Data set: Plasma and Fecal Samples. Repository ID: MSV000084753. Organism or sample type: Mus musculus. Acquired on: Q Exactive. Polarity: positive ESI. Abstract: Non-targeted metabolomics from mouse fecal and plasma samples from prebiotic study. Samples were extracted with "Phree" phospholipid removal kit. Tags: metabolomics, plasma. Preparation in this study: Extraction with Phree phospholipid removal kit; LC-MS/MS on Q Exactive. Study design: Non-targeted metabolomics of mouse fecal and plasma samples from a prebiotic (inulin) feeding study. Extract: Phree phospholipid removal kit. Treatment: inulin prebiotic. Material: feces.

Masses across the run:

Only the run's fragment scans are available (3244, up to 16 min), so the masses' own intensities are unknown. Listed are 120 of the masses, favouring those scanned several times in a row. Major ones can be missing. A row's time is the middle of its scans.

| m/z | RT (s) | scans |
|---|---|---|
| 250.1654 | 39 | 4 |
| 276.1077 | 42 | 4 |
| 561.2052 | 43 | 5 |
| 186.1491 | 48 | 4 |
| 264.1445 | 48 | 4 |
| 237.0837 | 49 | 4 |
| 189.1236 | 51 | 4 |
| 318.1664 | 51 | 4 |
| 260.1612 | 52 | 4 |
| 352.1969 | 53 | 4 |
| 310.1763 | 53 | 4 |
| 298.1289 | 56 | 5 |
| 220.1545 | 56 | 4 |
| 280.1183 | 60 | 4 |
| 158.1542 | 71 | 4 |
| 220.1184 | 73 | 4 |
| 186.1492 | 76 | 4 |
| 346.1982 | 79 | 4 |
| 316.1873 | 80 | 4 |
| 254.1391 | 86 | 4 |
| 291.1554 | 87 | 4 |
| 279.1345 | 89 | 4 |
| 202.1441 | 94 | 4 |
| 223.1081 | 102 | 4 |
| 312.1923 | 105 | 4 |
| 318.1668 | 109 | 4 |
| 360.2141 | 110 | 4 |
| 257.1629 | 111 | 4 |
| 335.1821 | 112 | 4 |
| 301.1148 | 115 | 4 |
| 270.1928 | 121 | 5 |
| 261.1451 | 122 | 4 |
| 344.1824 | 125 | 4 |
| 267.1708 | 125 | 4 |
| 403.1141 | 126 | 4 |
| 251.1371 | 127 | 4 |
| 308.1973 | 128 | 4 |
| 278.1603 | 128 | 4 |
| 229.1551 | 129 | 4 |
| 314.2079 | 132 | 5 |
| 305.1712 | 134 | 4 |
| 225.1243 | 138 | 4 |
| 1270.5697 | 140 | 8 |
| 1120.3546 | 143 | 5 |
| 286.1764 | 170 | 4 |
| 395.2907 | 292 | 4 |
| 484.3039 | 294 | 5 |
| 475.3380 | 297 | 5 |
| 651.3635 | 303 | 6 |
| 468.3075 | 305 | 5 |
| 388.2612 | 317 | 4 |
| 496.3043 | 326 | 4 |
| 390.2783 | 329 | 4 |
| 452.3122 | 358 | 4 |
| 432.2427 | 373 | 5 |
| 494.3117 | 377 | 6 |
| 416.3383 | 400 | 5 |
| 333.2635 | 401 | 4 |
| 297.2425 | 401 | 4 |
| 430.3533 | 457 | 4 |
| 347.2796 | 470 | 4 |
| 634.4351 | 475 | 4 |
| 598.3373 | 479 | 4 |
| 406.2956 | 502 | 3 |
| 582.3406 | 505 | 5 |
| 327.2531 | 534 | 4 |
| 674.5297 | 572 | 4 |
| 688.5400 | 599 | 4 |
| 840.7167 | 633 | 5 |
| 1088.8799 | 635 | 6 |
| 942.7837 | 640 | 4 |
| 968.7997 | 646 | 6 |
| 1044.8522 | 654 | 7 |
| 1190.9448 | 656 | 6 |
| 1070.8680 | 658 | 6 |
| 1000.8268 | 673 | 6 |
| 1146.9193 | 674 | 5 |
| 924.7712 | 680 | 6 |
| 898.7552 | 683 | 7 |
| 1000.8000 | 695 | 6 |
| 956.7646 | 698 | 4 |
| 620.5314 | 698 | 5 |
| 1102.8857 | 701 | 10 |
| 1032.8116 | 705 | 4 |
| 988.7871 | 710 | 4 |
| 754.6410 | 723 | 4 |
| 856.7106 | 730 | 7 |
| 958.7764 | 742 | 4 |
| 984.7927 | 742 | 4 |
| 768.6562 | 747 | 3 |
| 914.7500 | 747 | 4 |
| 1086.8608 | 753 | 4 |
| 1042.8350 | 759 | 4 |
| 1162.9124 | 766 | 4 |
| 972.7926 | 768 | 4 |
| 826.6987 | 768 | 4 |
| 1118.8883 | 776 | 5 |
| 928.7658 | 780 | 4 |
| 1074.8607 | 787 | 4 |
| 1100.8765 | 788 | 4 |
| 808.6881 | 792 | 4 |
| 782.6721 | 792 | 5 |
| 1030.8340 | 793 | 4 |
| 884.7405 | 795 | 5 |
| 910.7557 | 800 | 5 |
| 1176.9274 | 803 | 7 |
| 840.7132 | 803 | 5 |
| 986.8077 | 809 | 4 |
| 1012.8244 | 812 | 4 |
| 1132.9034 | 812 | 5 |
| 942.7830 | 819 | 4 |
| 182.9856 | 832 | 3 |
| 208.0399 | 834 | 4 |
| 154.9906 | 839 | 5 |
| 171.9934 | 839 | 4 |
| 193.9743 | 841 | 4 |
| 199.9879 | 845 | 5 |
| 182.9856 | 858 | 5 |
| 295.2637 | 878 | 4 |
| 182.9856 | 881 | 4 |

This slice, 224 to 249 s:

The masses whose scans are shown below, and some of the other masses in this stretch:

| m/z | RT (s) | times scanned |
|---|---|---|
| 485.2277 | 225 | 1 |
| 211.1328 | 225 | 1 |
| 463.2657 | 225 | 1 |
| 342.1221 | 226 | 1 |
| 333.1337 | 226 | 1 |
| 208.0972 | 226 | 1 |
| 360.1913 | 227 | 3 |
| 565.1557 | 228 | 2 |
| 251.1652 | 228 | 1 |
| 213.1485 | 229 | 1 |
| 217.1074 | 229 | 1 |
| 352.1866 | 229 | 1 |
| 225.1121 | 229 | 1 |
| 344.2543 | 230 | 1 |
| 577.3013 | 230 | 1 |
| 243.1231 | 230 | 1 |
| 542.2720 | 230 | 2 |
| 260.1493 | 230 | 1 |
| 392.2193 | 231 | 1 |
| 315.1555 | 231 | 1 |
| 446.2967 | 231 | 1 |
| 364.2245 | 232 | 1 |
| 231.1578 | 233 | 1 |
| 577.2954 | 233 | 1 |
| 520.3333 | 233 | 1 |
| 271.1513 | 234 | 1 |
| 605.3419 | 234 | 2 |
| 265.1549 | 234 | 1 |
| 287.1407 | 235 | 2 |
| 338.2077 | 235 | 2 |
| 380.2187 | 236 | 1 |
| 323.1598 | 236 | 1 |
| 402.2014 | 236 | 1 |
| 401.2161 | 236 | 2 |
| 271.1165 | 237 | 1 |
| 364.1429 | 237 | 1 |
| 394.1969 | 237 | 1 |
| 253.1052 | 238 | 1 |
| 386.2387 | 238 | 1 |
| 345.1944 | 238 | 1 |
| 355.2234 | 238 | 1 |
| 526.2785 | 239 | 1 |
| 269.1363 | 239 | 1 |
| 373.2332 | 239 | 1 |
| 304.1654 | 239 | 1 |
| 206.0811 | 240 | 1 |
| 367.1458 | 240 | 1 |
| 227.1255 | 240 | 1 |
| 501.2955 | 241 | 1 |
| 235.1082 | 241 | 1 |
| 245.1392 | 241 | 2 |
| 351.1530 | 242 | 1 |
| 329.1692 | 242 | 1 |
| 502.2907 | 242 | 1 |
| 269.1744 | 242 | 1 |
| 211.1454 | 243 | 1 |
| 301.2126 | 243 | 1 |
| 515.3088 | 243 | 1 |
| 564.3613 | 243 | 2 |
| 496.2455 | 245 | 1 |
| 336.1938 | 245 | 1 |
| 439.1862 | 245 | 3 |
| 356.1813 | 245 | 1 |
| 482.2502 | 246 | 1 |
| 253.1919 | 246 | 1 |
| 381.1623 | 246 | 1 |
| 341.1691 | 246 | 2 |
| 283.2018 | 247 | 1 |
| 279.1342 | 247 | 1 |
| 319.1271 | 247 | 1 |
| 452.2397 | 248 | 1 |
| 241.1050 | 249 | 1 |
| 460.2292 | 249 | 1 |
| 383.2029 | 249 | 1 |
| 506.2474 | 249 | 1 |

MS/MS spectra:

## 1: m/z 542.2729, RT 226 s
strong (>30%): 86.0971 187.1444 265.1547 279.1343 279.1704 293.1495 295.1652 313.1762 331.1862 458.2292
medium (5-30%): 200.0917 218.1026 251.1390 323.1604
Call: Ion C25H40N3O10+, likely [M+H]+ of C25H39N3O10; structure open.
Peak formulas, by exact mass:
- m/z 86.0971 C5H12N+
- m/z 187.1444 C9H19N2O2+
- m/z 200.0917 C9H14NO4+
- m/z 218.1026 C9H16NO5+
- m/z 251.1390 C13H19N2O3+
- m/z 265.1547 C14H21N2O3+
- m/z 279.1343 C14H19N2O4+
- m/z 279.1704 C15H23N2O3+
- m/z 293.1495 C15H21N2O4+
- m/z 295.1652 C15H23N2O4+
- m/z 313.1762 C15H25N2O5+
- m/z 323.1604 C16H23N2O5+
- m/z 331.1862 C15H27N2O6+
- m/z 458.2292 C24H32N3O6+
Ranked candidates for C25H39N3O10 [M+H]+:
- CC(C)CC(NC(=O)C(NCC(=O)C(O)C(O)C(O)CO)C(C)O)C(=O)NC(Cc1ccccc1)C(=O)O (in silico) 16%
- CCC(C)C(NC(=O)C(NCC(=O)C(O)C(O)C(O)CO)C(C)O)C(=O)NC(Cc1ccccc1)C(=O)O (in silico) 3%
- something else 81%

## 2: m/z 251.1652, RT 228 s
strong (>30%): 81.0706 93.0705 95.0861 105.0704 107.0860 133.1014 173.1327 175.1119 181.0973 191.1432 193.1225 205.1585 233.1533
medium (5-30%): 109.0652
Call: Precursor loses C2H4O2 to 191.1432. By mass alone: 173.1327 C13H17+, 133.1014 C10H13+, 109.0652 C7H9O+, 107.0860 C8H11+, 105.0704 C8H9+, 95.0861 C7H11+, 93.0705 C7H9+, 81.0706 C6H9+.

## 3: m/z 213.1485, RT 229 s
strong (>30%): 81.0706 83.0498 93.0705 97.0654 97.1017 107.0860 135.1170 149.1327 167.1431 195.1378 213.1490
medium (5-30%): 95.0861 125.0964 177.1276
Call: Precursor loses H2O to 195.1378, 2 H2O to 177.1276, CH2O2 to 167.1431, CH2O2 + H2O to 149.1327. By mass alone: 149.1327 C11H17+, 135.1170 C10H15+, 125.0964 C8H13O+, 107.0860 C8H11+, 97.1017 C7H13+, 97.0654 C6H9O+, 95.0861 C7H11+, 93.0705 C7H9+, 83.0498 C5H7O+, 81.0706 C6H9+.

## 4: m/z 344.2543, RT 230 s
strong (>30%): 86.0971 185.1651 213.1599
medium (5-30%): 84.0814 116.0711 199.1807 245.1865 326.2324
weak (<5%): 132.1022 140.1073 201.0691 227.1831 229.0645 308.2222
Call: [M+H]+ of C17H33N3O4; a weak lead is Val-Leu-Ile, CCC(C)C(NC(=O)C(CC(C)C)NC(=O)C(N)C(C)C)C(=O)O or something close to it. Likely class: Polypeptides.
Peak formulas, by exact mass:
- m/z 84.0814 C5H10N+
- m/z 86.0971 C5H12N+
- m/z 116.0711 C5H10NO2+
- m/z 185.1651 C10H21N2O+
- m/z 199.1807 C11H23N2O+
- m/z 213.1599 C11H21N2O2+
- m/z 245.1865 C12H25N2O3+ (loss of C5H9NO)

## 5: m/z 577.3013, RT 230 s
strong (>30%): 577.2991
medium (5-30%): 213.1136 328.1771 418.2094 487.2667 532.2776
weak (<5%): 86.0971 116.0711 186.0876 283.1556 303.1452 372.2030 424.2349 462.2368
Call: By mass alone: 116.0711 C5H10NO2+, 86.0971 C5H12N+.

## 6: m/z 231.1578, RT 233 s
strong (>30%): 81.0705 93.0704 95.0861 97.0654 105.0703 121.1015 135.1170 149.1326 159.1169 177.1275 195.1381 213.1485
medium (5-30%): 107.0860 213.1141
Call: Precursor loses H2O to 213.1485, 2 H2O to 195.1381, 3 H2O to 177.1275. By mass alone: 97.0654 C6H9O+, 95.0861 C7H11+, 81.0705 C6H9+.

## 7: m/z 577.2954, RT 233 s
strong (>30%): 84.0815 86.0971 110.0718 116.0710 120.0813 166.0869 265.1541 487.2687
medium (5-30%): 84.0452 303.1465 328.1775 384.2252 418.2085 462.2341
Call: By mass alone: 120.0813 C8H10N+, 116.0710 C5H10NO2+, 86.0971 C5H12N+, 84.0815 C5H10N+, 84.0452 C4H6NO+. Possible markers: 120.0813 (phenylalanine immonium), 86.0971 (leucine or isoleucine immonium), 84.0815 (lysine or pipecolate immonium).

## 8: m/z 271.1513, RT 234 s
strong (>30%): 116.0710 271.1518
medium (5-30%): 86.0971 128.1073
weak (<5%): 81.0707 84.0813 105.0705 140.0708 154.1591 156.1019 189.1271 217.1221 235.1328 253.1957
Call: By mass alone: 128.1073 C7H14NO+.

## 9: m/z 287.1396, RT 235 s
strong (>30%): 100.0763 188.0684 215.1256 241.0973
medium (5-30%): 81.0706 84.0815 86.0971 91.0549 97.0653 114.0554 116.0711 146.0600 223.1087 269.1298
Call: Precursor loses H2O to 269.1298, C2H6O to 241.0973. By mass alone: 116.0711 C5H10NO2+, 114.0554 C5H8NO2+, 100.0763 C5H10NO+, 97.0653 C6H9O+, 91.0549 C7H7+, 86.0971 C5H12N+, 84.0815 C5H10N+, 81.0706 C6H9+.

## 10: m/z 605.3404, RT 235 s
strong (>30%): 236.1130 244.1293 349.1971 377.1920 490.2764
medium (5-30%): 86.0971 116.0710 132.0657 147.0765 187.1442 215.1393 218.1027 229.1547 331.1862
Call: Ion C27H49N4O11+, likely [M+H]+ of C27H48N4O11; structure open. This scan alone may not settle the call.
Peak formulas, by exact mass:
- m/z 86.0971 C5H12N+
- m/z 116.0710 C5H10NO2+
- m/z 132.0657 C5H10NO3+
- m/z 147.0765 C5H11N2O3+
- m/z 187.1442 C9H19N2O2+
- m/z 215.1393 C10H19N2O3+
- m/z 218.1027 C9H16NO5+
- m/z 229.1547 C11H21N2O3+
- m/z 236.1130 C9H18NO6+
- m/z 244.1293 C10H18N3O4+
- m/z 331.1862 C15H27N2O6+
- m/z 349.1971 C15H29N2O7+
- m/z 377.1920 C16H29N2O8+
- m/z 490.2764 C22H40N3O9+

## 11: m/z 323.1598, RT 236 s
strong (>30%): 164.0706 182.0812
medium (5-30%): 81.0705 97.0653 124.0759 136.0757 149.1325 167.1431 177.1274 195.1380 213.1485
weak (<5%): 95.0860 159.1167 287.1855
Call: Best ion formula, uncertain: C16H23N2O5+. This scan alone may not settle the call.
Peak formulas, by exact mass:
- m/z 81.0705 C6H9+
- m/z 97.0653 C6H9O+
- m/z 124.0759 C7H10NO+
- m/z 136.0757 C8H10NO+
- m/z 149.1325 C11H17+
- m/z 159.1167 C12H15+
- m/z 164.0706 C9H10NO2+
- m/z 167.1431 C11H19O+
- m/z 177.1274 C12H17O+
- m/z 182.0812 C9H12NO3+
- m/z 195.1380 C12H19O2+
- m/z 213.1485 C12H21O3+

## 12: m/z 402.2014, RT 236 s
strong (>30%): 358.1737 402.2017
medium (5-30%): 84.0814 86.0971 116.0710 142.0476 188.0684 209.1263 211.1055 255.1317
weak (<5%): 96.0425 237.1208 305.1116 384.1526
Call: [M+Na]+ of C19H29N3O5; a weak lead is Ile-Thr-Phe, CCC(C)C(N)C(=O)NC(C(=O)NC(Cc1ccccc1)C(=O)O)C(C)O or something close to it. Likely class: Polypeptides.
Peak formulas, by exact mass:
- m/z 84.0814 C5H10N+
- m/z 86.0971 C5H12N+
- m/z 96.0425 C3H7NNaO+
- m/z 116.0710 C5H10NO2+
- m/z 142.0476 C4H9NNaO3+
- m/z 188.0684 C9H11NNaO2+
- m/z 209.1263 C9H18N2NaO2+
- m/z 211.1055 C8H16N2NaO3+
- m/z 237.1208 C10H18N2NaO3+
- m/z 255.1317 C10H20N2NaO4+
- m/z 305.1116 C13H18N2NaO5+ (loss of C6H11N)
- m/z 358.1737 C17H25N3NaO4+ (loss of C2H4O)
- m/z 402.2017 C19H29N3NaO5+ precursor

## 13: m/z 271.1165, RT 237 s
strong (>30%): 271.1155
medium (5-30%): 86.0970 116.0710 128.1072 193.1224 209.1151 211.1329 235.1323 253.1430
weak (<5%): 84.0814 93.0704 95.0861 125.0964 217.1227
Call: By mass alone: 128.1072 C7H14NO+, 125.0964 C8H13O+, 116.0710 C5H10NO2+, 95.0861 C7H11+, 93.0704 C7H9+, 86.0970 C5H12N+, 84.0814 C5H10N+. Possible markers: 86.0970 (leucine or isoleucine immonium), 84.0814 (lysine or pipecolate immonium).

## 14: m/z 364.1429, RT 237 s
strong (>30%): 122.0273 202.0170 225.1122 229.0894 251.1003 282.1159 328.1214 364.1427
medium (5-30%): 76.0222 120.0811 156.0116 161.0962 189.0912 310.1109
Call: Ion C15H26NO7S+, likely [M+H]+ of C15H25NO7S; structure open. This scan alone may not settle the call.
Peak formulas, by exact mass:
- m/z 76.0222 C2H6NS+
- m/z 120.0811 C8H10N+
- m/z 122.0273 C3H8NO2S+
- m/z 156.0116 C6H6NO2S+
- m/z 161.0962 C11H13O+
- m/z 189.0912 C12H13O2+
- m/z 202.0170 C7H8NO4S+
- m/z 225.1122 C12H17O4+
- m/z 229.0894 C11H17O3S+
- m/z 282.1159 C14H20NO3S+
- m/z 310.1109 C15H20NO4S+ (loss of 3 H2O)
- m/z 328.1214 C15H22NO5S+ (loss of 2 H2O)
- m/z 364.1427 C15H26NO7S+ precursor

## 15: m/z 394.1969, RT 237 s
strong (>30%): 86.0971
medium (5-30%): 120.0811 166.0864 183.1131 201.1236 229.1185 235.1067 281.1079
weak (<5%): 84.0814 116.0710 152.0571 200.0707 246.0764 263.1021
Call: Ion C19H28N3O6+, likely [M+H]+ of C19H27N3O6; structure open.
Peak formulas, by exact mass:
- m/z 86.0971 C5H12N+
- m/z 120.0811 C8H10N+
- m/z 166.0864 C9H12NO2+
- m/z 183.1131 C9H15N2O2+
- m/z 201.1236 C9H17N2O3+
- m/z 229.1185 C10H17N2O4+
- m/z 246.0764 C13H12NO4+

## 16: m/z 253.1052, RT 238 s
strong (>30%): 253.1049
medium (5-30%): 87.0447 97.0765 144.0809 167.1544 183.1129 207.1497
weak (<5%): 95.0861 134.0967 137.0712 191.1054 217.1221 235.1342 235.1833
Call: The ion is C11H18NaO5+. This ion alone may not settle the call.

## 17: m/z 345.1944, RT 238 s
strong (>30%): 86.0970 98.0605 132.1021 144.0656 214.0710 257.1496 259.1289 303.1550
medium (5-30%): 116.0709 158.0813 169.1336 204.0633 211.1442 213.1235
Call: By mass alone: 144.0656 C6H10NO3+, 132.1021 C6H14NO2+, 116.0709 C5H10NO2+, 98.0605 C5H8NO+, 86.0970 C5H12N+. Possible markers: 86.0970 (leucine or isoleucine immonium).

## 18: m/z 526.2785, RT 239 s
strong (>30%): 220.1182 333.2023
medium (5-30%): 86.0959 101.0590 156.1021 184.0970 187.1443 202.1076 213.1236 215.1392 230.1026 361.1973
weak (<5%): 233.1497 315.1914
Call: By mass alone: 156.1021 C8H14NO2+, 86.0959 C5H12N+.

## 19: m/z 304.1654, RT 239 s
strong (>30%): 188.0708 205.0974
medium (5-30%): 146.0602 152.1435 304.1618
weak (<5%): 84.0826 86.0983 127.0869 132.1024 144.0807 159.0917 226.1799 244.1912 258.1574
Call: Likely Val-trp, CC(C)C(N)C(=O)NC(Cc1c[nH]c2ccccc12)C(=O)O or a close isomer (C16H21N3O3, [M+H]+). Likely class: Carboxylic acids and derivatives.
Peak formulas, by exact mass:
- m/z 127.0869 C6H11N2O+
- m/z 146.0602 C9H8NO+
- m/z 152.1435 C10H18N+
- m/z 188.0708 C11H10NO2+
- m/z 205.0974 C11H13N2O2+ (loss of C5H9NO)
Ranked candidates for C16H21N3O3 [M+H]+:
- Val-trp, CC(C)C(N)C(=O)NC(Cc1c[nH]c2ccccc12)C(=O)O 41%
- 2-(2-aminopentanoylamino)-3-(1H-indol-3-yl)propanoic acid, CCCC(N)C(=O)NC(Cc1c[nH]c2ccccc12)C(=O)O 5%
- NCCCCC(=O)NC(Cc1c[nH]c2ccccc12)C(=O)O (in silico) 3%
- something else 51%

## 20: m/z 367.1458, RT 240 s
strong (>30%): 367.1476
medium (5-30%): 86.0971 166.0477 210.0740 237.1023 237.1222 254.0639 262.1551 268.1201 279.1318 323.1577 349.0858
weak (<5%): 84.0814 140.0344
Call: Precursor loses CO2 to 323.1577. By mass alone: 140.0344 C6H6NO3+, 86.0971 C5H12N+, 84.0814 C5H10N+. Possible markers: 86.0971 (leucine or isoleucine immonium), 84.0814 (lysine or pipecolate immonium).

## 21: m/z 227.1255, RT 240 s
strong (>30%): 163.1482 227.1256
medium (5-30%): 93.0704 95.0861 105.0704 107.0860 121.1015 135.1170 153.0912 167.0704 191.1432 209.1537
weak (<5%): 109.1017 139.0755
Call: Best ion formula, uncertain: C10H20NaO4+. This ion alone may not settle the call.

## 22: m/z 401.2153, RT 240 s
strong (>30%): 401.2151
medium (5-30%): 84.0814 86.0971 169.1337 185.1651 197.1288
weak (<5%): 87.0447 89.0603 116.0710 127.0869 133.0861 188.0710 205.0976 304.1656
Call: By mass alone: 133.0861 C6H13O3+, 127.0869 C6H11N2O+, 116.0710 C5H10NO2+, 89.0603 C4H9O2+, 87.0447 C4H7O2+, 86.0971 C5H12N+, 84.0814 C5H10N+. Possible markers: 133.0861 (polyethylene glycol unit), 89.0603 (polyethylene glycol unit), 86.0971 (leucine or isoleucine immonium).

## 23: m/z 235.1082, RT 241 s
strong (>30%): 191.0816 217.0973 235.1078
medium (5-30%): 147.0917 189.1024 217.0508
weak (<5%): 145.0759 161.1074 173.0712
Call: [M+H]+ of C12H14N2O3; best candidate, uncertain: 4-(2-hydroxyethyl)-6,7-dimethyl-1H-quinoxaline-2,3-dione, Cc1cc2[nH]c(=O)c(=O)n(CCO)c2cc1C.
Peak formulas, by exact mass:
- m/z 147.0917 C9H11N2+ (loss of C3H4O3)
- m/z 161.1074 C10H13N2+ (loss of C2H2O3)
- m/z 173.0712 C10H9N2O+ (loss of C2H6O2)
- m/z 189.1024 C11H13N2O+ (loss of CH2O2)
- m/z 191.0816 C10H11N2O2+ (loss of C2H4O)
- m/z 217.0973 C12H13N2O2+ (loss of H2O)
- m/z 235.1078 C12H15N2O3+ precursor
Ranked candidates for C12H14N2O3 [M+H]+:
- 4-(2-hydroxyethyl)-6,7-dimethyl-1H-quinoxaline-2,3-dione, Cc1cc2[nH]c(=O)c(=O)n(CCO)c2cc1C 55%
- something else 45%

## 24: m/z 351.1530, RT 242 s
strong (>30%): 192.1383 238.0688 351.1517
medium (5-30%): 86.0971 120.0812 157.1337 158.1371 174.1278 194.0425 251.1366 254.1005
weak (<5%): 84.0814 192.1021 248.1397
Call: Ion C15H24N2NaO6+, likely [M+Na]+ of C15H24N2O6; structure open.
Peak formulas, by exact mass:
- m/z 84.0814 C5H10N+
- m/z 86.0971 C5H12N+
- m/z 120.0812 C8H10N+
- m/z 157.1337 C8H17N2O+
- m/z 174.1278 C12H16N+
- m/z 192.1021 C11H14NO2+
- m/z 192.1383 C12H18NO+
- m/z 194.0425 C7H9NNaO4+
- m/z 238.0688 C9H13NNaO5+
- m/z 251.1366 C11H20N2NaO3+
- m/z 254.1005 C10H17NNaO5+ (loss of C5H7NO)
- m/z 351.1517 C15H24N2NaO6+ precursor

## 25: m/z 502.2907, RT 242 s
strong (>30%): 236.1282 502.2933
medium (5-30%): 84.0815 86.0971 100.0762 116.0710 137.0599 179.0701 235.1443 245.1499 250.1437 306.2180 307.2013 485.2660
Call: Ion C27H40N3O6+, likely [M+H]+ of C27H39N3O6; structure open. Likely class: Phenols.
Peak formulas, by exact mass:
- m/z 84.0815 C5H10N+
- m/z 86.0971 C5H12N+
- m/z 100.0762 C5H10NO+
- m/z 116.0710 C5H10NO2+
- m/z 137.0599 C8H9O2+
- m/z 179.0701 C10H11O3+
- m/z 235.1443 C13H19N2O2+
- m/z 236.1282 C13H18NO3+
- m/z 245.1499 C11H21N2O4+
- m/z 250.1437 C14H20NO3+
- m/z 306.2180 C17H28N3O2+
- m/z 307.2013 C17H27N2O3+
- m/z 485.2660 C27H37N2O6+ (loss of NH3)
- m/z 502.2933 C27H40N3O6+ precursor
Ranked candidates for C27H39N3O6 [M+H]+:
- COc1cc(CCC(=O)NCCCCNCCCNC(=O)CCc2ccc(O)c(OC)c2)ccc1O (in silico) 11%
- COc1ccc(CCC(=O)NCCCCNCCCNC(=O)CCc2ccc(OC)c(O)c2)cc1O (in silico) 7%
- something else 82%

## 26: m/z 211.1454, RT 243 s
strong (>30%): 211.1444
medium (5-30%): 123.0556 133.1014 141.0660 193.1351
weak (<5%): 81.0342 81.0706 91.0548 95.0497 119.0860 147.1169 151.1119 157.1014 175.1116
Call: Ion C11H19N2O2+, likely [M+H]+ of C11H18N2O2; structure open.
Peak formulas, by exact mass:
- m/z 81.0342 C5H5O+
- m/z 81.0706 C6H9+
- m/z 91.0548 C7H7+
- m/z 95.0497 C6H7O+
- m/z 119.0860 C9H11+ (loss of C2H8N2O2)
- m/z 123.0556 C6H7N2O+ (loss of C5H12O)
- m/z 133.1014 C10H13+ (loss of CH6N2O2)
- m/z 141.0660 C6H9N2O2+ (loss of C5H10)
- m/z 151.1119 C10H15O+ (loss of CH4N2O)
- m/z 211.1444 C11H19N2O2+ precursor

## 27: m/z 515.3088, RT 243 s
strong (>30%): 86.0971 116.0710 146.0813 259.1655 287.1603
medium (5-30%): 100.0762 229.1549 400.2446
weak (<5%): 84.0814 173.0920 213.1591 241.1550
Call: By mass alone: 146.0813 C6H12NO3+, 116.0710 C5H10NO2+, 100.0762 C5H10NO+, 86.0971 C5H12N+. Possible markers: 86.0971 (leucine or isoleucine immonium).

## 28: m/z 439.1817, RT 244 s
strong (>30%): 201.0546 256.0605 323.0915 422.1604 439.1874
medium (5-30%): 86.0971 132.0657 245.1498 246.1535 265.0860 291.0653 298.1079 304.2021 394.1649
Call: By mass alone: 132.0657 C5H10NO3+, 86.0971 C5H12N+. Possible markers: 86.0971 (leucine or isoleucine immonium).

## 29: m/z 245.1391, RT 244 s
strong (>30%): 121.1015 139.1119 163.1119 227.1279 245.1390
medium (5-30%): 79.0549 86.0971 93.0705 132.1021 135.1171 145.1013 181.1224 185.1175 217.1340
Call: Precursor loses H2O to 227.1279, C2H4O2 to 185.1175, CH2O2 + H2O to 181.1224. By mass alone: 139.1119 C9H15O+, 135.1171 C10H15+, 121.1015 C9H13+, 93.0705 C7H9+, 86.0971 C5H12N+, 79.0549 C6H7+. Possible markers: 86.0971 (leucine or isoleucine immonium).

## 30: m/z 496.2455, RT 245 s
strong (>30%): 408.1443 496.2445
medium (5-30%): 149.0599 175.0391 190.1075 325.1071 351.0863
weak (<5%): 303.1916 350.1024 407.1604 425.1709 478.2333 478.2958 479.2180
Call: Ion C27H34N3O6+, likely [M+H]+ of C27H33N3O6; structure open. This scan alone may not settle the call.
Peak formulas, by exact mass:
- m/z 149.0599 C9H9O2+
- m/z 175.0391 C10H7O3+
- m/z 190.1075 C8H16NO4+
- m/z 303.1916 C14H27N2O5+
- m/z 325.1071 C19H17O5+
- m/z 350.1024 C20H16NO5+
- m/z 351.0863 C20H15O6+
- m/z 407.1604 C23H23N2O5+ (loss of C4H11NO)
- m/z 408.1443 C23H22NO6+ (loss of C4H12N2)
- m/z 425.1709 C23H25N2O6+ (loss of C4H9N)
- m/z 478.2333 C27H32N3O5+ (loss of H2O)
- m/z 479.2180 C27H31N2O6+ (loss of NH3)
- m/z 496.2445 C27H34N3O6+ precursor
Ranked candidates for C27H33N3O6 [M+H]+:
- COc1ccc2cc1Oc1cc(cc(OC)c1O)C=CC(=O)NCCCCNCCCNC(=O)C=C2 6%
- COc1cc2ccc1Oc1cc(cc(OC)c1O)C=CC(=O)NCCCCNCCCNC(=O)C=C2 (in silico) 4%
- COc1c2ccc(c1OC)Oc1cc(ccc1O)C=CC(=O)NCCCNCCCCNC(=O)C=C2 3%
- something else 87%

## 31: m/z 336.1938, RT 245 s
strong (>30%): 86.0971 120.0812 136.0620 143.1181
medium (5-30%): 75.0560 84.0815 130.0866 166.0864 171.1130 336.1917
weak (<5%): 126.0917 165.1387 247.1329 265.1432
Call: Best ion formula, uncertain: C17H26N3O4+. This scan alone may not settle the call.
Peak formulas, by exact mass:
- m/z 75.0560 C2H7N2O+
- m/z 84.0815 C5H10N+
- m/z 86.0971 C5H12N+
- m/z 120.0812 C8H10N+
- m/z 130.0866 C6H12NO2+
- m/z 143.1181 C7H15N2O+
- m/z 166.0864 C9H12NO2+
- m/z 171.1130 C8H15N2O2+
- m/z 336.1917 C17H26N3O4+ precursor
Ranked candidates for C17H25N3O4 [M+H]+:
- Gly-Leu-Phe, CC(C)CC(NC(=O)CN)C(=O)NC(Cc1ccccc1)C(=O)O 16%
- something else 84%

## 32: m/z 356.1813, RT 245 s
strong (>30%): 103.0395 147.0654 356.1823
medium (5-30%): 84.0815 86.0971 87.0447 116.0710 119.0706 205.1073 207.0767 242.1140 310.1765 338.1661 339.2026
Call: Best ion formula, uncertain: C16H26N3O6+.
Peak formulas, by exact mass:
- m/z 84.0815 C5H10N+
- m/z 86.0971 C5H12N+
- m/z 87.0447 C4H7O2+
- m/z 103.0395 C4H7O3+
- m/z 116.0710 C5H10NO2+
- m/z 119.0706 C5H11O3+
- m/z 147.0654 C6H11O4+
- m/z 205.1073 C9H17O5+
- m/z 207.0767 C10H11N2O3+
- m/z 242.1140 C10H16N3O4+
- m/z 310.1765 C15H24N3O4+ (loss of CH2O2)
- m/z 356.1823 C16H26N3O6+ precursor

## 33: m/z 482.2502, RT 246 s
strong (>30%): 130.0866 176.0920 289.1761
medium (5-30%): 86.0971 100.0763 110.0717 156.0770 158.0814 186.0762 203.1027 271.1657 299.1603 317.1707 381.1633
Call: Formula candidates: C23H36N3O8+, score 0.50. By mass alone: 158.0814 C7H12NO3+, 156.0770 C6H10N3O2+, 130.0866 C6H12NO2+, 100.0763 C5H10NO+, 86.0971 C5H12N+. Possible markers: 86.0971 (leucine or isoleucine immonium).

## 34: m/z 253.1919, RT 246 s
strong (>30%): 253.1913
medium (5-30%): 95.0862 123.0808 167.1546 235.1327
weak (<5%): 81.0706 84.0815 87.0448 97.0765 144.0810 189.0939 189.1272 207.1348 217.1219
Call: Best ion formula, uncertain: C14H25N2O2+. This spectrum alone may not be enough to confirm it.
Peak formulas, by exact mass:
- m/z 81.0706 C6H9+
- m/z 84.0815 C5H10N+
- m/z 87.0448 C4H7O2+
- m/z 95.0862 C7H11+
- m/z 97.0765 C5H9N2+
- m/z 123.0808 C8H11O+
- m/z 167.1546 C10H19N2+ (loss of C4H6O2)
- m/z 189.1272 C13H17O+
- m/z 253.1913 C14H25N2O2+ precursor

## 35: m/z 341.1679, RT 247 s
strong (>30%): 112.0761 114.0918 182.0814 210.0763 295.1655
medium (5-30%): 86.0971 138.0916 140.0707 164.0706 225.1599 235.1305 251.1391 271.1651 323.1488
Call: By mass alone: 140.0707 C7H10NO2+, 138.0916 C8H12NO+, 114.0918 C6H12NO+, 112.0761 C6H10NO+, 86.0971 C5H12N+.

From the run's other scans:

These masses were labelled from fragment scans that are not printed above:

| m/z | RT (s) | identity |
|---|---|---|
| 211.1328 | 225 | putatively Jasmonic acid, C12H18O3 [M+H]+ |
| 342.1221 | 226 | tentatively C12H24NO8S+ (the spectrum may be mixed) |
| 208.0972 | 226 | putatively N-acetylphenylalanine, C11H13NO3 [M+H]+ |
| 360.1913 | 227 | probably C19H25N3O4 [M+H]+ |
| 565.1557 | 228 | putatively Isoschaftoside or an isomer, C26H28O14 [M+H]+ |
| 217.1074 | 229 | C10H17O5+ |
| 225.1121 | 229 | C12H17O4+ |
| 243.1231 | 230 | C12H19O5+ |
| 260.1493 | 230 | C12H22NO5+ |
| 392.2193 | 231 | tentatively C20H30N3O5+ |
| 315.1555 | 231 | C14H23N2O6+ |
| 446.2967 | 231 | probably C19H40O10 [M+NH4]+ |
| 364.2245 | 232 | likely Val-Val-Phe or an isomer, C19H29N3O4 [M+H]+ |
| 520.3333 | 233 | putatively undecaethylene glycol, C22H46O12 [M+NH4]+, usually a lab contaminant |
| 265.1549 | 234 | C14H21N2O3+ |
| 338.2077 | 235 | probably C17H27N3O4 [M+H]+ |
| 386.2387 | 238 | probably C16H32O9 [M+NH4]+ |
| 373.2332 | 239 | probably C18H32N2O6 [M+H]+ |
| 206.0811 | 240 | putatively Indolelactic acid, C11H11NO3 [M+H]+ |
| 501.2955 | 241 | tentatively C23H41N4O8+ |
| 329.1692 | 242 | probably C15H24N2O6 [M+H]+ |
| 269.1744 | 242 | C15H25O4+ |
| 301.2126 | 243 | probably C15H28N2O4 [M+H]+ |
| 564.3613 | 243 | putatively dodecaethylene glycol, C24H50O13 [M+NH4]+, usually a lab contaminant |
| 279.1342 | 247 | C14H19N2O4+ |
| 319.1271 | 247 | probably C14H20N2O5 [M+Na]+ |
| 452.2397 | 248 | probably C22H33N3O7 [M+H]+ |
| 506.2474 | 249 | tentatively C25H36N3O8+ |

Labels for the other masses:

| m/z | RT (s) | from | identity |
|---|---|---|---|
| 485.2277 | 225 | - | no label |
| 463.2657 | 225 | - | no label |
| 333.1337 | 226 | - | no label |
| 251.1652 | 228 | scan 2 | no label |
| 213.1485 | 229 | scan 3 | no label |
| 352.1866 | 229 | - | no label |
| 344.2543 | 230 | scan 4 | tentatively Val-Leu-Ile or an isomer, C17H33N3O4 [M+H]+ |
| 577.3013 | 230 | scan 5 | no label |
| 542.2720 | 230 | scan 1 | probably C25H39N3O10 [M+H]+ |
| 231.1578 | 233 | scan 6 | no label |
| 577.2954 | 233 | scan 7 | no label |
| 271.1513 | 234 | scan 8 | no label |
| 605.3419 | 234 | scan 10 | probably C27H48N4O11 [M+H]+ |
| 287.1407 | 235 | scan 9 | no label |
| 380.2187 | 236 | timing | probably [M+H]+ of the molecule that gives 402.2014 (tentatively Ile-Thr-Phe or an isomer) |
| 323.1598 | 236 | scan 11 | tentatively C16H23N2O5+ |
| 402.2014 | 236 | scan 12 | tentatively Ile-Thr-Phe or an isomer, C19H29N3O5 [M+Na]+ |
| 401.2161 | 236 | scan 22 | no label |
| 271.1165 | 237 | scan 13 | no label |
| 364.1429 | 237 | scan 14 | probably C15H25NO7S [M+H]+ |
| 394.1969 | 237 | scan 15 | probably C19H27N3O6 [M+H]+ |
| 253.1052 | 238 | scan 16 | probably C11H18NaO5+ |
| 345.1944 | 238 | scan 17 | no label |
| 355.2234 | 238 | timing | probably [M+H-H2O]+ of the molecule that gives 373.2332 (C18H32N2O6) |
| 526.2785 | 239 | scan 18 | no label |
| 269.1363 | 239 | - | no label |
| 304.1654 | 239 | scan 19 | likely Val-trp or an isomer, C16H21N3O3 [M+H]+ |
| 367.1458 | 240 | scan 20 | no label |
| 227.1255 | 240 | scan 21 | tentatively C10H20NaO4+ |
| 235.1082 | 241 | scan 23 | tentatively 4-(2-hydroxyethyl)-6,7-dimethyl-1H-quinoxaline-2,3-dione, C12H14N2O3 [M+H]+ |
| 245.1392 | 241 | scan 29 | no label |
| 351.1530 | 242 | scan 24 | probably C15H24N2O6 [M+Na]+ |
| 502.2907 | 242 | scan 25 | probably C27H39N3O6 [M+H]+ |
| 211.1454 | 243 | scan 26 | probably C11H18N2O2 [M+H]+ |
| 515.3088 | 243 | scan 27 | no label |
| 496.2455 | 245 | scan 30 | probably C27H33N3O6 [M+H]+ |
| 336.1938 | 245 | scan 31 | tentatively C17H26N3O4+ |
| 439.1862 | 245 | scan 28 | no label |
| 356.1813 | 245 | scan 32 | tentatively C16H26N3O6+ |
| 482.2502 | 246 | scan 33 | no label |
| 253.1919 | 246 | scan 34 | tentatively C14H25N2O2+ |
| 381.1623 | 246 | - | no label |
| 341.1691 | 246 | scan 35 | no label |
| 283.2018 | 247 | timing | probably [M+H-H2O]+ of the molecule that gives 301.2126 (C15H28N2O4) |
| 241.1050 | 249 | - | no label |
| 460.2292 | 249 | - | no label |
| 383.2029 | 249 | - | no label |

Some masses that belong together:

- At 236 s, 2 masses probably come from one molecule, tentatively Ile-Thr-Phe or an isomer (C19H29N3O5): 402.2014 [M+Na]+ and 380.2187 [M+H]+.
- At 239 s, 2 masses probably come from one molecule, C18H32N2O6: 373.2332 [M+H]+ and 355.2234 [M+H-H2O]+.
- At 243 s, 2 masses probably come from one molecule, C15H28N2O4: 301.2126 [M+H]+ and 283.2018 [M+H-H2O]+.